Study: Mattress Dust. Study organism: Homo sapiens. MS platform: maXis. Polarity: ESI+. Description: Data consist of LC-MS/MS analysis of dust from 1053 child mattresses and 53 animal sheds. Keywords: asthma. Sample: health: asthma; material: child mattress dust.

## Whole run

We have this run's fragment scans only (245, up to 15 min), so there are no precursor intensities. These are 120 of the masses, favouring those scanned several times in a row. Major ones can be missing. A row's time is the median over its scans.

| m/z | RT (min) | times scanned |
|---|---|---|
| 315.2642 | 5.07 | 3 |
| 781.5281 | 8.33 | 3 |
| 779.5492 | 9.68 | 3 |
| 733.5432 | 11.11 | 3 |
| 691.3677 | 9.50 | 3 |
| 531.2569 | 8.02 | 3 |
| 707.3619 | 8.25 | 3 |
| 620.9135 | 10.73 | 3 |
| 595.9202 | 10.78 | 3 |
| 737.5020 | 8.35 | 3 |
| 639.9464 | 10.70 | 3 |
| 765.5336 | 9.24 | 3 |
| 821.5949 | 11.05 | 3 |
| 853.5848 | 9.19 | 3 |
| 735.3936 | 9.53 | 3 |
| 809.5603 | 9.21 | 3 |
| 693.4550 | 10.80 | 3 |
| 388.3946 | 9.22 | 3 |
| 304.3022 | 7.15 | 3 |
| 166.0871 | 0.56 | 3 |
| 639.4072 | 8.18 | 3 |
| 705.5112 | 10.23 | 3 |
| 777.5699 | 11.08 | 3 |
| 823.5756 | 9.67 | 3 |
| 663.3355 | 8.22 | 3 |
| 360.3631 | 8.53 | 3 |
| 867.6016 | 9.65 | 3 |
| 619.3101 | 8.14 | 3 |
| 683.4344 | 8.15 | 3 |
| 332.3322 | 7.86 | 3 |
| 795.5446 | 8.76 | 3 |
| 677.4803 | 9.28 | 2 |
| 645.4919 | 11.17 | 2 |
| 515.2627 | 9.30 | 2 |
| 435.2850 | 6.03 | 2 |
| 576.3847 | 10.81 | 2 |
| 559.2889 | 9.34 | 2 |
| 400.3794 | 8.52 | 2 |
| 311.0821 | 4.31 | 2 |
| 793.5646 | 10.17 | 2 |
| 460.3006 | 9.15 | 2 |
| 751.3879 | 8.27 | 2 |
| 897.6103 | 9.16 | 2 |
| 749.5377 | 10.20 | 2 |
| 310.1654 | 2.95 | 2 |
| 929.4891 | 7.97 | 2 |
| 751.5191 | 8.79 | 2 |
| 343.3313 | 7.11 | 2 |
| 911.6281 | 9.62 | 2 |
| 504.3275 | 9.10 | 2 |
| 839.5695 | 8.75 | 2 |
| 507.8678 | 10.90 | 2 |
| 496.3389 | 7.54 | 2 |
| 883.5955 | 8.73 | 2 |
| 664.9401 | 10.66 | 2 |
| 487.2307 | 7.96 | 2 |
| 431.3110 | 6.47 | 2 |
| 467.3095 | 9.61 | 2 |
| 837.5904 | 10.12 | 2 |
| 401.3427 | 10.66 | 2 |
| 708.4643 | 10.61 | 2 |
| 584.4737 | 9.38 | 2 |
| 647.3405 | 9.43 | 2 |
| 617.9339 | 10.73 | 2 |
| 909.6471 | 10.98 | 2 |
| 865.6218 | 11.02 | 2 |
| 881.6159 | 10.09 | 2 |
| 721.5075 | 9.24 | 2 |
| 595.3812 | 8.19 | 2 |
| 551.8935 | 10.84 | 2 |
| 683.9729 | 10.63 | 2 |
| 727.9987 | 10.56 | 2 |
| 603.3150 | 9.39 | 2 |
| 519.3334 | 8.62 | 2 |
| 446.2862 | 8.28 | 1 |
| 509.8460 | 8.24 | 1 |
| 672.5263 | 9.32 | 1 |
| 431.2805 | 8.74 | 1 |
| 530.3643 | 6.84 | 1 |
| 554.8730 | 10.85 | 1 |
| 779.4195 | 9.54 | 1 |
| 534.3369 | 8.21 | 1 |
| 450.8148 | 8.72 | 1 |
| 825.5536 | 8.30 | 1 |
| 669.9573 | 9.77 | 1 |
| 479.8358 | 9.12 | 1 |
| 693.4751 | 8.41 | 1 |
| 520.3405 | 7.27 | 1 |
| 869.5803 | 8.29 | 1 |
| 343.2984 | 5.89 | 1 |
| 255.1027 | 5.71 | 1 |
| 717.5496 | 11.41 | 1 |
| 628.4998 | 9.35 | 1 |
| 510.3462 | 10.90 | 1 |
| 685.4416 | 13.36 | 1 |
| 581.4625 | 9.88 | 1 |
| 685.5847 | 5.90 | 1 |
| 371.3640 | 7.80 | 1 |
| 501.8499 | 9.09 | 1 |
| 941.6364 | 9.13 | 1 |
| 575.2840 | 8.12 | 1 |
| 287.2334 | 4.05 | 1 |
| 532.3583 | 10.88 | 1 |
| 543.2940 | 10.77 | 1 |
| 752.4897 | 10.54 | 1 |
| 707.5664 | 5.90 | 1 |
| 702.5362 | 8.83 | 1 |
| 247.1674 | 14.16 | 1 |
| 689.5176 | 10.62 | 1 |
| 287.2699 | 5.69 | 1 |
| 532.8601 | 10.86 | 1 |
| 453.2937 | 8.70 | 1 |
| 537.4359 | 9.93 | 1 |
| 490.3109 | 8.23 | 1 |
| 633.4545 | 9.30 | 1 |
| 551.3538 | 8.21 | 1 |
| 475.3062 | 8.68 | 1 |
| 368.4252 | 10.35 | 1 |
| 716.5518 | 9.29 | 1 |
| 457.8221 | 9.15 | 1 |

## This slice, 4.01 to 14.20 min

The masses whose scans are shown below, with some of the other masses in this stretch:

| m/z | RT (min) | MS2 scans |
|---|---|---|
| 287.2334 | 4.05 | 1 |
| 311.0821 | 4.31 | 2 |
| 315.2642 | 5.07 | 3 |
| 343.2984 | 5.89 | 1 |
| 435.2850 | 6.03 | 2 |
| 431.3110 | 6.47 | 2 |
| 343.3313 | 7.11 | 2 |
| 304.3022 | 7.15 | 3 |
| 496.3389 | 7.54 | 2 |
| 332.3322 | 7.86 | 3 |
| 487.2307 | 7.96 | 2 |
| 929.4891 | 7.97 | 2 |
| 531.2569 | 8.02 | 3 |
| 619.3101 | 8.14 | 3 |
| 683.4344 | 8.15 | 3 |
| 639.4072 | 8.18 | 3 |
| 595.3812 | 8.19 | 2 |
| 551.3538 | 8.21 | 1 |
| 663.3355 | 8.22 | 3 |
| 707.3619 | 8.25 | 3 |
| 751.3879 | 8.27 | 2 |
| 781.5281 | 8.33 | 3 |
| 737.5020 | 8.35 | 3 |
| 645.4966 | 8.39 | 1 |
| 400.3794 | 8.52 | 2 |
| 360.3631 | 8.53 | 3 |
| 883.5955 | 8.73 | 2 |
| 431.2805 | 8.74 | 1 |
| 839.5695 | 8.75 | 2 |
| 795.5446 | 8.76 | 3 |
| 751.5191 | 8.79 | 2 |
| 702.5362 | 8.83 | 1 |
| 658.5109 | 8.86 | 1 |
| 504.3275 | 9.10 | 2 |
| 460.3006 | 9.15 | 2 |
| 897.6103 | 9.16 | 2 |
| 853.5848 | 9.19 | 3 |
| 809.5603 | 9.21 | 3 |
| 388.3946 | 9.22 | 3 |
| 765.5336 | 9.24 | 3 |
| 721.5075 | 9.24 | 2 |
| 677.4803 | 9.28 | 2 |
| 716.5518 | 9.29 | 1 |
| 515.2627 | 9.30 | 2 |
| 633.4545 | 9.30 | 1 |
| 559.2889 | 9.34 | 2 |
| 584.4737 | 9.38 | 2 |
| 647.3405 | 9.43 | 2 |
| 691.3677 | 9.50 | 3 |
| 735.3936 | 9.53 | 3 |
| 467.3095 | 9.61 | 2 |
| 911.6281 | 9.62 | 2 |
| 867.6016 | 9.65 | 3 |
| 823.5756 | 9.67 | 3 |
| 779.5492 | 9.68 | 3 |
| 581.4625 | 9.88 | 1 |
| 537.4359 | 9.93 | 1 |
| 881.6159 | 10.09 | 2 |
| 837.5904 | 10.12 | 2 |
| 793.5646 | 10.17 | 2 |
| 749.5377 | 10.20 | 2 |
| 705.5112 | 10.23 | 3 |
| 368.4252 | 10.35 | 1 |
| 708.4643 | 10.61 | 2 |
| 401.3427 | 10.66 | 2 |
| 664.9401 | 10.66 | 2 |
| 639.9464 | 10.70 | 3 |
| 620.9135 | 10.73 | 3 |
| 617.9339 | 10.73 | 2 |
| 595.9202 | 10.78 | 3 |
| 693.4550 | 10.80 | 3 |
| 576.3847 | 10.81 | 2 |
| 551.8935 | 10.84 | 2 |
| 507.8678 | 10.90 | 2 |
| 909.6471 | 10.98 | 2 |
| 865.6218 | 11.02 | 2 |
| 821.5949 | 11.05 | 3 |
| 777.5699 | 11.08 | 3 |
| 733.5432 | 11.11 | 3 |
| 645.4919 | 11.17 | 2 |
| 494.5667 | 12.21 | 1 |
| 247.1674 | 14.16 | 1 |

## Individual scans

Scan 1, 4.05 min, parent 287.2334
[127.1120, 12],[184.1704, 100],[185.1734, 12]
[M+H]+ of C15H30N2O3, probably carboxymethyl-dimethyl-[3-(octanoylamino)propyl]azanium, CCCCCCCC(=O)NCCC[N+](C)(C)CC(=O)[O-]. Estimated probability 0.82.
Candidates for C15H30N2O3 [M+H]+, with the chance of each:
- carboxymethyl-dimethyl-[3-(octanoylamino)propyl]azanium, CCCCCCCC(=O)NCCC[N+](C)(C)CC(=O)[O-] (0.82)
- other (0.18)
Peak formulas, by exact mass:
- 184.1704 = C11H22NO+
- 127.1120 = C8H15O+

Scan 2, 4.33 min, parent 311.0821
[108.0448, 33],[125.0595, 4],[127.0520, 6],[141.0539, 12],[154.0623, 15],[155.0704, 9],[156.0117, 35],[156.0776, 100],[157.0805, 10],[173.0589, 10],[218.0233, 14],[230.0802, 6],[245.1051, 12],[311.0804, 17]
[M+H]+ of C12H14N4O4S, probably Sulfadimethoxine, COc1cc(NS(=O)(=O)c2ccc(N)cc2)nc(OC)n1. Estimated probability 0.78. Likely class: Benzene and substituted derivatives.
Candidates for C12H14N4O4S [M+H]+, with the chance of each:
- Sulfadimethoxine, COc1cc(NS(=O)(=O)c2ccc(N)cc2)nc(OC)n1 (0.78)
- sulphamoprine, COc1cc(OC)nc(NS(=O)(=O)c2ccc(N)cc2)n1 (0.09)
- Sulfadoxine, COc1ncnc(NS(=O)(=O)c2ccc(N)cc2)c1OC (0.05)
- other (0.08)
Peak formulas, by exact mass:
- 311.0804 = C12H15N4O4S+ (precursor)
- 245.1051 = C12H13N4O2+ (loss of H2O2S)
- 218.0233 = C6H8N3O4S+ (loss of C6H7N)
- 156.0776 = C6H10N3O2+
- 156.0117 = C6H6NO2S+
- 155.0704 = C8H11O3+
- 141.0539 = C7H9O3+
- 127.0520 = C5H7N2O2+
- 125.0595 = C7H9O2+
- 108.0448 = C6H6NO+

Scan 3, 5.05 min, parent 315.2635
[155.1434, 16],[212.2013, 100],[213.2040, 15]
[M+H]+ of C17H34N2O3; best candidate, uncertain: 2-[3-(decanoylamino)propyl-dimethylazaniumyl]acetate, CCCCCCCCCC(=O)NCCC[N+](C)(C)CC(=O)[O-]. Estimated probability 0.54.
Candidates for C17H34N2O3 [M+H]+, with the chance of each:
- 2-[3-(decanoylamino)propyl-dimethylazaniumyl]acetate, CCCCCCCCCC(=O)NCCC[N+](C)(C)CC(=O)[O-] (0.54)
- other (0.46)
Peak formulas, by exact mass:
- 212.2013 = C13H26NO+
- 155.1434 = C10H19O+

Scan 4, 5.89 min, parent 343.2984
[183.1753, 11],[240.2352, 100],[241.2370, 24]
Best ion formula, uncertain: C19H39N2O3+. Another ion of the same compound would help confirm this. Some main peaks are unassigned, so the spectrum may be mixed.

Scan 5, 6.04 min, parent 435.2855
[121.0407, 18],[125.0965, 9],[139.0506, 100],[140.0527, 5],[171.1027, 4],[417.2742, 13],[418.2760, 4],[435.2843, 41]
C24H39N2O5+; most likely C24H38N2O5 as [M+H]+. No structure assigned. Estimated probability 0.83.
Candidates for C24H38N2O5 [M+H]+, with the chance of each:
- O=C(O)CCCCCCCCCCCCCCCCC(=O)Nc1ncccc1C(=O)O (in silico) (0.11)
- other (0.89)
Peak formulas, by exact mass:
- 435.2843 = C24H39N2O5+ (precursor)
- 417.2742 = C24H37N2O4+ (loss of H2O)
- 139.0506 = C6H7N2O2+
- 125.0965 = C8H13O+
- 121.0407 = C6H5N2O+

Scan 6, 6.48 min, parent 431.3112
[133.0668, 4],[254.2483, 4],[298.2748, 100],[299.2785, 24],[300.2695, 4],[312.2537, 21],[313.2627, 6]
[M+H]+ of C22H42N2O6; a weak lead is CCCCCCCCCCCCCC(=O)N(CCO)CCN(CC(=O)O)CC(=O)O or something close to it. Estimated probability 0.67. Likely class: Carboxylic acids and derivatives.
Peak formulas, by exact mass:
- 313.2627 = C21H33N2+
- 312.2537 = C18H34NO3+
- 298.2748 = C18H36NO2+
- 254.2483 = C16H32NO+

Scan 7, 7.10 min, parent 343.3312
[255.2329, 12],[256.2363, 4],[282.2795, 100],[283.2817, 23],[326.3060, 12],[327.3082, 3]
C20H43N2O2+; most likely C20H42N2O2 as [M+H]+. No structure assigned. Estimated probability 0.99.
Peak formulas, by exact mass:
- 326.3060 = C20H40NO2+ (loss of NH3)
- 282.2795 = C18H36NO+ (loss of C2H7NO)
- 255.2329 = C16H31O2+ (loss of C4H12N2)

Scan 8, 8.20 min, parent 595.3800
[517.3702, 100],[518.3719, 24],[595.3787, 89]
Best ion formula, uncertain: C33H55O9+. This scan alone may not settle the call.

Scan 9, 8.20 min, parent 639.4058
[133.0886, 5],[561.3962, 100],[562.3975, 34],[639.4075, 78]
Best ion formula, uncertain: C33H60NaO10+. This scan alone may not settle the call.

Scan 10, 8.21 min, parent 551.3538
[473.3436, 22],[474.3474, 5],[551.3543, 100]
Best ion formula, uncertain: C29H52NaO8+.

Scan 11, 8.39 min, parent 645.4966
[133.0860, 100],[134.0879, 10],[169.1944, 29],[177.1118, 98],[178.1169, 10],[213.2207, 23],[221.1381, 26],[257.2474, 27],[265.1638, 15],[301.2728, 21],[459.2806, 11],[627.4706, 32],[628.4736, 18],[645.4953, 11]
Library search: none. Candidate ion formulas, none certain: C34H69N4O5S+ 0.27. Neutral losses: NH3 to 628.4736. Fragments with one fitting formula: 169.1944 C12H25+.

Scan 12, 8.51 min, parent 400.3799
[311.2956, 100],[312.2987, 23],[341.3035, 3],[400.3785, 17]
[M]+ of C24H50NO3; a weak lead is 2-hydroxyethyl-dimethyl-(2-octadecanoyloxyethyl)azanium, CCCCCCCCCCCCCCCCCC(=O)OCC[N+](C)(C)CCO or something close to it. Estimated probability 0.59.
Peak formulas, by exact mass:
- 400.3785 = C24H50NO3+ (precursor)
- 311.2956 = C20H39O2+ (loss of C4H11NO)

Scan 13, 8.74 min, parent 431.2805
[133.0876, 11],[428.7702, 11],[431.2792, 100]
Composition C26H39O5+; not identified further. This scan alone may not settle the call.

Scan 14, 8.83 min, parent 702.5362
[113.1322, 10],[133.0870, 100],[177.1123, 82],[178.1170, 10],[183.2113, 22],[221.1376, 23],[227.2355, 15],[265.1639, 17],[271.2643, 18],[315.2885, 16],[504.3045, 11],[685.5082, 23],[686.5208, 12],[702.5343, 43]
[M+NH4]+ of C35H72O12; a weak lead is CCCCCCCCCCCCCOCCOCCOCCOCCOCCOCCOCCOCCOCCOCCOCCO or something close to it. Estimated probability 0.51. Likely class: Organooxygen compounds.
Candidates for C35H72O12 [M+NH4]+, with the chance of each:
- CCCCCCCCCCCCCOCCOCCOCCOCCOCCOCCOCCOCCOCCOCCOCCO (0.41)
- CC(C)CCCCCCCCCCOCCOCCOCCOCCOCCOCCOCCOCCOCCOCCOCCO (0.07)
- other (0.52)
Peak formulas, by exact mass:
- 702.5343 = C35H76NO12+ (precursor)
- 685.5082 = C35H73O12+ (loss of NH3)
- 504.3045 = C21H46NO12+
- 315.2885 = C19H39O3+
- 271.2643 = C17H35O2+
- 265.1639 = C12H25O6+
- 227.2355 = C15H31O+
- 221.1376 = C10H21O5+
- 183.2113 = C13H27+
- 113.1322 = C8H17+

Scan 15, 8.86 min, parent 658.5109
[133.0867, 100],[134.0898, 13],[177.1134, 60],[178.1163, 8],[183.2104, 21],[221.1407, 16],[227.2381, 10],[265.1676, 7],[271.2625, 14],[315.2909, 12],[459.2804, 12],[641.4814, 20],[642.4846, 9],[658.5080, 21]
[M+NH4]+ of C33H68O11; a weak lead is C13-Alcohol-10-ethoxylate, CCCCCCCCCCCCCOCCOCCOCCOCCOCCOCCOCCOCCOCCOCCO or something close to it. Estimated probability 0.52. Likely class: Organooxygen compounds.
Candidates for C33H68O11 [M+NH4]+, with the chance of each:
- C13-Alcohol-10-ethoxylate, CCCCCCCCCCCCCOCCOCCOCCOCCOCCOCCOCCOCCOCCOCCO (0.41)
- CC(C)CCCCCCCCCCOCCOCCOCCOCCOCCOCCOCCOCCOCCOCCO (0.04)
- other (0.55)
Peak formulas, by exact mass:
- 658.5080 = C33H72NO11+ (precursor)
- 641.4814 = C33H69O11+ (loss of NH3)
- 459.2804 = C20H43O11+
- 315.2909 = C19H39O3+
- 271.2625 = C17H35O2+
- 227.2381 = C15H31O+
- 183.2104 = C13H27+

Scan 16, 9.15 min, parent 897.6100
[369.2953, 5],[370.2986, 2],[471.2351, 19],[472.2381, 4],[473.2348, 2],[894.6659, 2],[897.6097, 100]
C44H90NaO16+; most likely C44H90O16 as [M+Na]+. No structure assigned. Another ion of the same compound would help confirm this. Estimated probability 0.79.

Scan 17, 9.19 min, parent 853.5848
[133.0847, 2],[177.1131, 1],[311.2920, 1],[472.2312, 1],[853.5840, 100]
C42H86NaO15+; most likely C42H86O15 as [M+Na]+. No structure assigned. Another ion of the same compound would help confirm this. Estimated probability 0.83.
Peak formulas, by exact mass:
- 853.5840 = C42H86NaO15+ (precursor)
- 311.2920 = C20H39O2+

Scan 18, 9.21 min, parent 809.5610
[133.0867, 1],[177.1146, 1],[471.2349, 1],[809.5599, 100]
Composition C40H82NaO14+; not identified further. Another ion of the same compound would help confirm this.

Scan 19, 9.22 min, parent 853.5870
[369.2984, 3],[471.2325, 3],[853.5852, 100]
Composition C42H86NaO15+; not identified further. Another ion of the same compound would help confirm this.

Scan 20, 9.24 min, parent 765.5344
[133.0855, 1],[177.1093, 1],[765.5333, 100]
Best ion formula, uncertain: C38H78NaO13+. Another ion of the same compound would help confirm this. Estimated probability 0.72.

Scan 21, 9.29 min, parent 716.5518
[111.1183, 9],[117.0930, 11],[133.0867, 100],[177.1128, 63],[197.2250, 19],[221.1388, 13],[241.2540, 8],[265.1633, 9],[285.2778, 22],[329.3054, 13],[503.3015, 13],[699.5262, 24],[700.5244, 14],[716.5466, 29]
C36H78NO12+; most likely C36H74O12 as [M+NH4]+. No structure assigned. Estimated probability 0.87. Likely class: Organooxygen compounds.
Candidates for C36H74O12 [M+NH4]+, with the chance of each:
- CCCCCCCCCCCCCCOCCOCCOCCOCCOCCOCCOCCOCCOCCOCCOCCO (0.43)
- other (0.57)
Peak formulas, by exact mass:
- 716.5466 = C36H78NO12+ (precursor)
- 700.5244 = C35H74NO12+ (loss of CH4)
- 699.5262 = C36H75O12+ (loss of NH3)
- 503.3015 = C22H47O12+
- 329.3054 = C20H41O3+
- 285.2778 = C18H37O2+
- 265.1633 = C12H25O6+
- 241.2540 = C16H33O+
- 221.1388 = C10H21O5+
- 197.2250 = C14H29+
- 111.1183 = C8H15+

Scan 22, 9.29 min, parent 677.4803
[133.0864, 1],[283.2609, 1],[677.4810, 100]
[M+Na]+ of C34H70O11; a weak lead is CCCCCCCCCCCCCCOCCOCCOCCOCCOCCOCCOCCOCCOCCOCCO or something close to it. Estimated probability 0.51. Likely class: Organooxygen compounds. Another ion of the same compound would help confirm this.
Peak formulas, by exact mass:
- 677.4810 = C34H70NaO11+ (precursor)
- 283.2609 = C18H35O2+

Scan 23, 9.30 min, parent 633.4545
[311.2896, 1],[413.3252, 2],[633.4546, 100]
C32H66NaO10+; most likely C32H66O10 as [M+Na]+. No structure assigned. Estimated probability 0.93. Likely class: Organooxygen compounds. Another ion of the same compound would help confirm this.
Peak formulas, by exact mass:
- 633.4546 = C32H66NaO10+ (precursor)
- 413.3252 = C22H46NaO5+

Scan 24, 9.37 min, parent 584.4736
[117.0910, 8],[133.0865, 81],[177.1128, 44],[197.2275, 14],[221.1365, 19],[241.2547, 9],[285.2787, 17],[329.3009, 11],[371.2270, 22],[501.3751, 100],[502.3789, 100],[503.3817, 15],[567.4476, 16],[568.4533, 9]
Composition C30H66NO9+; not identified further.

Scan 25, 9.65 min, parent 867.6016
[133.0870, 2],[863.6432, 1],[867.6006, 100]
[M+Na]+ of C43H88O15; a weak lead is CCCCCCCCCCCCCCCOCCOCCOCCOCCOCCOCCOCCOCCOCCOCCOCCOCCOCCOCCO or something close to it. This scan alone may not settle the call. Estimated probability 0.52.

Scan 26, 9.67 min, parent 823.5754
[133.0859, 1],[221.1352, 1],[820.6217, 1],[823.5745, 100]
Best ion formula, uncertain: C41H84NaO14+. Another ion of the same compound would help confirm this.

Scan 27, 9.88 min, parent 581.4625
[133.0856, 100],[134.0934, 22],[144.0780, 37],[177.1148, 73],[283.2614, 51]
Best ion formula, uncertain: C31H65O9+. Estimated probability 0.74.
Peak formulas, by exact mass:
- 283.2614 = C18H35O2+

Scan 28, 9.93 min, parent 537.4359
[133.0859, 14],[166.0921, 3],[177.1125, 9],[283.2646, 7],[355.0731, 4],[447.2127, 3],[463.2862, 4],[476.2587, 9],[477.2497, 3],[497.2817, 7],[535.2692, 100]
Best ion formula, uncertain: C29H61O8+. This scan alone may not settle the call. Some main peaks are unassigned, so the spectrum may be mixed.

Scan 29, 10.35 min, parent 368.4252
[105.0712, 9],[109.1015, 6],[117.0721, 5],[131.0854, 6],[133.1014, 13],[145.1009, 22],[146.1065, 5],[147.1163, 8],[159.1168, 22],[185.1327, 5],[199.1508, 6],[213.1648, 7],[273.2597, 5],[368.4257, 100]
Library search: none. Candidate ion formulas, none certain: C25H54N+ 0.62.

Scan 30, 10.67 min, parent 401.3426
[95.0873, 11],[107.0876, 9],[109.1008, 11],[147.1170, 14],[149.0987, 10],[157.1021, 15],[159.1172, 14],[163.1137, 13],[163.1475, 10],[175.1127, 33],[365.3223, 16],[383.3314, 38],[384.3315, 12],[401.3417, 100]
C27H45O2+; most likely C27H44O2 as [M+H]+. No structure assigned. This scan alone may not settle the call. Estimated probability 0.91.
Candidates for C27H44O2 [M+H]+, with the chance of each:
- 7-Oxocholesterol, CC(C)CCCC(C)C1CCC2C3C(=O)C=C4CC(O)CCC4(C)C3CCC12C (0.47)
- CC(C)CCCC(C)C1CCC2C3=C(C(=O)CC21C)C1(C)CC(O)CCC1CC3 (0.06)
- CC1=C(C=CC2=CCCC3(C)C2CCC3C(C)CCCC(C)C)CC(O)CC1O (0.05)
- CC(C)CCCC(C)C1CCC2C3C(=O)C=C4CCCC(O)C4(C)C3CCC12C (0.05)
- CC(C)CCCC(C)C1CCC2C3=C(C(=O)CC21C)C1(C)CCC(O)CC1CC3 (0.04)
- other (0.33)
Peak formulas, by exact mass:
- 401.3417 = C27H45O2+ (precursor)
- 383.3314 = C27H43O+ (loss of H2O)
- 365.3223 = C27H41+ (loss of 2 H2O)
- 175.1127 = C12H15O+
- 163.1475 = C12H19+
- 159.1172 = C12H15+
- 157.1021 = C12H13+
- 147.1170 = C11H15+
- 109.1008 = C8H13+
- 95.0873 = C7H11+

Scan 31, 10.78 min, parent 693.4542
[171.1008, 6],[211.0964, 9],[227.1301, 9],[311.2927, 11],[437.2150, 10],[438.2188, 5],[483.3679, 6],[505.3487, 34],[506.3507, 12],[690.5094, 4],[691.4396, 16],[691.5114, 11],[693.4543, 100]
Best ion formula, uncertain: C37H66NaO10+.
Peak formulas, by exact mass:
- 693.4543 = C37H66NaO10+ (precursor)
- 437.2150 = C21H34NaO8+
- 311.2927 = C20H39O2+
- 227.1301 = C12H19O4+

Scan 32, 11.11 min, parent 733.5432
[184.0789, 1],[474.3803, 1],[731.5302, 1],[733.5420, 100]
Best ion formula, uncertain: C38H78NaO11+. This scan alone may not settle the call.

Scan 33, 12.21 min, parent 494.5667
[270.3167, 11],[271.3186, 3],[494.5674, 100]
Composition C34H72N+; not identified further. This scan alone may not settle the call. Estimated probability 0.95.
Peak formulas, by exact mass:
- 494.5674 = C34H72N+ (precursor)
- 270.3167 = C18H40N+

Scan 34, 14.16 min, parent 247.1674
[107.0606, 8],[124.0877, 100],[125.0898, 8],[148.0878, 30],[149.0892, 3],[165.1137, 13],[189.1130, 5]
Best ion formula, uncertain: C12H19N6+. Estimated probability 0.74.
Peak formulas, by exact mass:
- 189.1130 = C10H13N4+ (loss of C2H6N2)
- 165.1137 = C8H13N4+ (loss of C4H6N2)
- 148.0878 = C8H10N3+ (loss of C4H9N3)
- 124.0877 = C6H10N3+
- 107.0606 = C6H7N2+

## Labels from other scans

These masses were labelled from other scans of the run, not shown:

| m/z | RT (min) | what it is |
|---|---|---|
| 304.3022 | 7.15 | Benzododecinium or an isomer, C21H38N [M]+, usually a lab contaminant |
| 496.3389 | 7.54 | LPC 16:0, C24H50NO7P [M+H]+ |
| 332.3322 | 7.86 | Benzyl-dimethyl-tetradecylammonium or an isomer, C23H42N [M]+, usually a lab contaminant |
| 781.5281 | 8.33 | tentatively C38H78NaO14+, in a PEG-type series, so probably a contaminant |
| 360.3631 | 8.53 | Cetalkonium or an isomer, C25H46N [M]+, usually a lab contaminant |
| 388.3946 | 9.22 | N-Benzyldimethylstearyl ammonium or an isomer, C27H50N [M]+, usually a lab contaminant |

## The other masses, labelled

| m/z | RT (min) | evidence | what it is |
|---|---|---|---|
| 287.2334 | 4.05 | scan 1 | likely carboxymethyl-dimethyl-[3-(octanoylamino)propyl]azanium, C15H30N2O3 [M+H]+, usually a lab contaminant |
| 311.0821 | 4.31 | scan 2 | likely Sulfadimethoxine, C12H14N4O4S [M+H]+, often an added standard |
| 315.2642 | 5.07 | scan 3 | tentatively 2-[3-(decanoylamino)propyl-dimethylazaniumyl]acetate, C17H34N2O3 [M+H]+, usually a lab contaminant |
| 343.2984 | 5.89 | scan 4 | tentatively C19H39N2O3+ (the spectrum may be mixed) |
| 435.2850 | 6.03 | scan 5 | probably C24H38N2O5 [M+H]+ |
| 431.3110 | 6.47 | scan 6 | tentatively CCCCCCCCCCCCCC(=O)N(CCO)CCN(CC(=O)O)CC(=O)O or an isomer, C22H42N2O6 [M+H]+, usually a lab contaminant |
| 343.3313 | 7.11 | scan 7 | probably C20H42N2O2 [M+H]+ |
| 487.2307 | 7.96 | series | likely a PEG-type polymer or detergent, in a series 44.026 Da apart in neutral mass |
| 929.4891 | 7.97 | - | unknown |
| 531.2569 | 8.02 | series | likely a PEG-type polymer or detergent, in a series 44.026 Da apart in neutral mass |
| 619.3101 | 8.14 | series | likely a PEG-type polymer or detergent, in a series 44.026 Da apart in neutral mass |
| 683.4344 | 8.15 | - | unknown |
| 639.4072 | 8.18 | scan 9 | tentatively C33H60NaO10+ |
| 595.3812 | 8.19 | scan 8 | tentatively C33H55O9+ |
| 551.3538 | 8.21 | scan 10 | tentatively C29H52NaO8+ |
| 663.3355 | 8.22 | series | likely a PEG-type polymer or detergent, in a series 44.026 Da apart in neutral mass |
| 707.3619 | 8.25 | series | likely a PEG-type polymer or detergent, in a series 44.026 Da apart in neutral mass |
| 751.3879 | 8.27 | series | likely a PEG-type polymer or detergent, in a series 44.026 Da apart in neutral mass |
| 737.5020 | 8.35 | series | likely a PEG-type polymer or detergent, in a series 44.026 Da apart in neutral mass |
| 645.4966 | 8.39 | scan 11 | unknown |
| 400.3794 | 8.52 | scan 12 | tentatively 2-hydroxyethyl-dimethyl-(2-octadecanoyloxyethyl)azanium or an isomer, C24H50NO3 [M]+, usually a lab contaminant |
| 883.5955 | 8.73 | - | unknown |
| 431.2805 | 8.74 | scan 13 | probably C26H39O5+, in a PEG-type series, so probably a contaminant |
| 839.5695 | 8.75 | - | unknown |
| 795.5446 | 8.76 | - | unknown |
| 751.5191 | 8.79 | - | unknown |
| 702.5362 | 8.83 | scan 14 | tentatively CCCCCCCCCCCCCOCCOCCOCCOCCOCCOCCOCCOCCOCCOCCOCCO or an isomer, C35H72O12 [M+NH4]+, usually a lab contaminant |
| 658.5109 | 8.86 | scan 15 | tentatively C13-Alcohol-10-ethoxylate or an isomer, C33H68O11 [M+NH4]+, usually a lab contaminant |
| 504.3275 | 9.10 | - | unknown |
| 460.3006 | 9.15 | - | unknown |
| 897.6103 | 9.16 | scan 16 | probably C44H90O16 [M+Na]+, in a PEG-type series, so probably a contaminant |
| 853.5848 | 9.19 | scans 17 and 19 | probably C42H86O15 [M+Na]+, in a PEG-type series, so probably a contaminant |
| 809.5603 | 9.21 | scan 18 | probably C40H82NaO14+, in a PEG-type series, so probably a contaminant |
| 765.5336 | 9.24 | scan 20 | tentatively C38H78NaO13+, in a PEG-type series, so probably a contaminant |
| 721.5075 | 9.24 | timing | probably [M+Na]+ of the molecule that gives 716.5518 (C36H74O12) |
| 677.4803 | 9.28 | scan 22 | tentatively CCCCCCCCCCCCCCOCCOCCOCCOCCOCCOCCOCCOCCOCCOCCO or an isomer, C34H70O11 [M+Na]+, usually a lab contaminant |
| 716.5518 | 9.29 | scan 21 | probably C36H74O12 [M+NH4]+ |
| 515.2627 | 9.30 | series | likely a PEG-type polymer or detergent, in a series 44.026 Da apart in neutral mass |
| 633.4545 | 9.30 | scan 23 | probably C32H66O10 [M+Na]+, in a PEG-type series, so probably a contaminant |
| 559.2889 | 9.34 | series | likely a PEG-type polymer or detergent, in a series 44.026 Da apart in neutral mass |
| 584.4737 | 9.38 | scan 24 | probably C30H66NO9+ |
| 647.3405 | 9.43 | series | likely a PEG-type polymer or detergent, in a series 44.026 Da apart in neutral mass |
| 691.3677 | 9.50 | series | likely a PEG-type polymer or detergent, in a series 44.026 Da apart in neutral mass |
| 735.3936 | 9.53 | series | likely a PEG-type polymer or detergent, in a series 44.026 Da apart in neutral mass |
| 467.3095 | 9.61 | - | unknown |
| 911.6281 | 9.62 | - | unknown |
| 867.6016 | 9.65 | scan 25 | tentatively CCCCCCCCCCCCCCCOCCOCCOCCOCCOCCOCCOCCOCCOCCOCCOCCOCCOCCOCCO or an isomer, C43H88O15 [M+Na]+, usually a lab contaminant |
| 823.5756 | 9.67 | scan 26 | tentatively C41H84NaO14+ |
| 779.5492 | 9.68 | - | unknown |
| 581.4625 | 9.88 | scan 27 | tentatively C31H65O9+ |
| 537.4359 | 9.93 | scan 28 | tentatively C29H61O8+ (the spectrum may be mixed) |
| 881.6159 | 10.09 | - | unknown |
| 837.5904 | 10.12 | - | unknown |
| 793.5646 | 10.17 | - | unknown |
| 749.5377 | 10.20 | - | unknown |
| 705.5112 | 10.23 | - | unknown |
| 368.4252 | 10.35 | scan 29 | unknown |
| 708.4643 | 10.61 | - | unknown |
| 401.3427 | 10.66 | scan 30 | probably C27H44O2 [M+H]+ |
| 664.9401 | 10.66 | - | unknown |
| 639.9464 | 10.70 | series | likely a PEG-type polymer or detergent, in a series 44.026 Da apart in neutral mass |
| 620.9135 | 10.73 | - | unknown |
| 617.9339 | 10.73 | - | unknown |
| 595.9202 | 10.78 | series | likely a PEG-type polymer or detergent, in a series 44.026 Da apart in neutral mass |
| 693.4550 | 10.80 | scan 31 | tentatively C37H66NaO10+ |
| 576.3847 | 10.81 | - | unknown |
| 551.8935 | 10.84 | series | likely a PEG-type polymer or detergent, in a series 44.026 Da apart in neutral mass |
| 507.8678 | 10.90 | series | likely a PEG-type polymer or detergent, in a series 44.026 Da apart in neutral mass |
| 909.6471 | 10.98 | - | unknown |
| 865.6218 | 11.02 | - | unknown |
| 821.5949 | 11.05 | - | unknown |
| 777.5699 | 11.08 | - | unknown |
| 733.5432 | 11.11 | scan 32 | tentatively C38H78NaO11+ |
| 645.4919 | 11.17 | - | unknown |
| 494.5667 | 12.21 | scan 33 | probably C34H72N+ |
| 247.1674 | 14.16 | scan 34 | tentatively C12H19N6+ |

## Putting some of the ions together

- At 9.29 min, 2 masses probably come from one molecule, C36H74O12: 716.5518 [M+NH4]+ and 721.5075 [M+Na]+.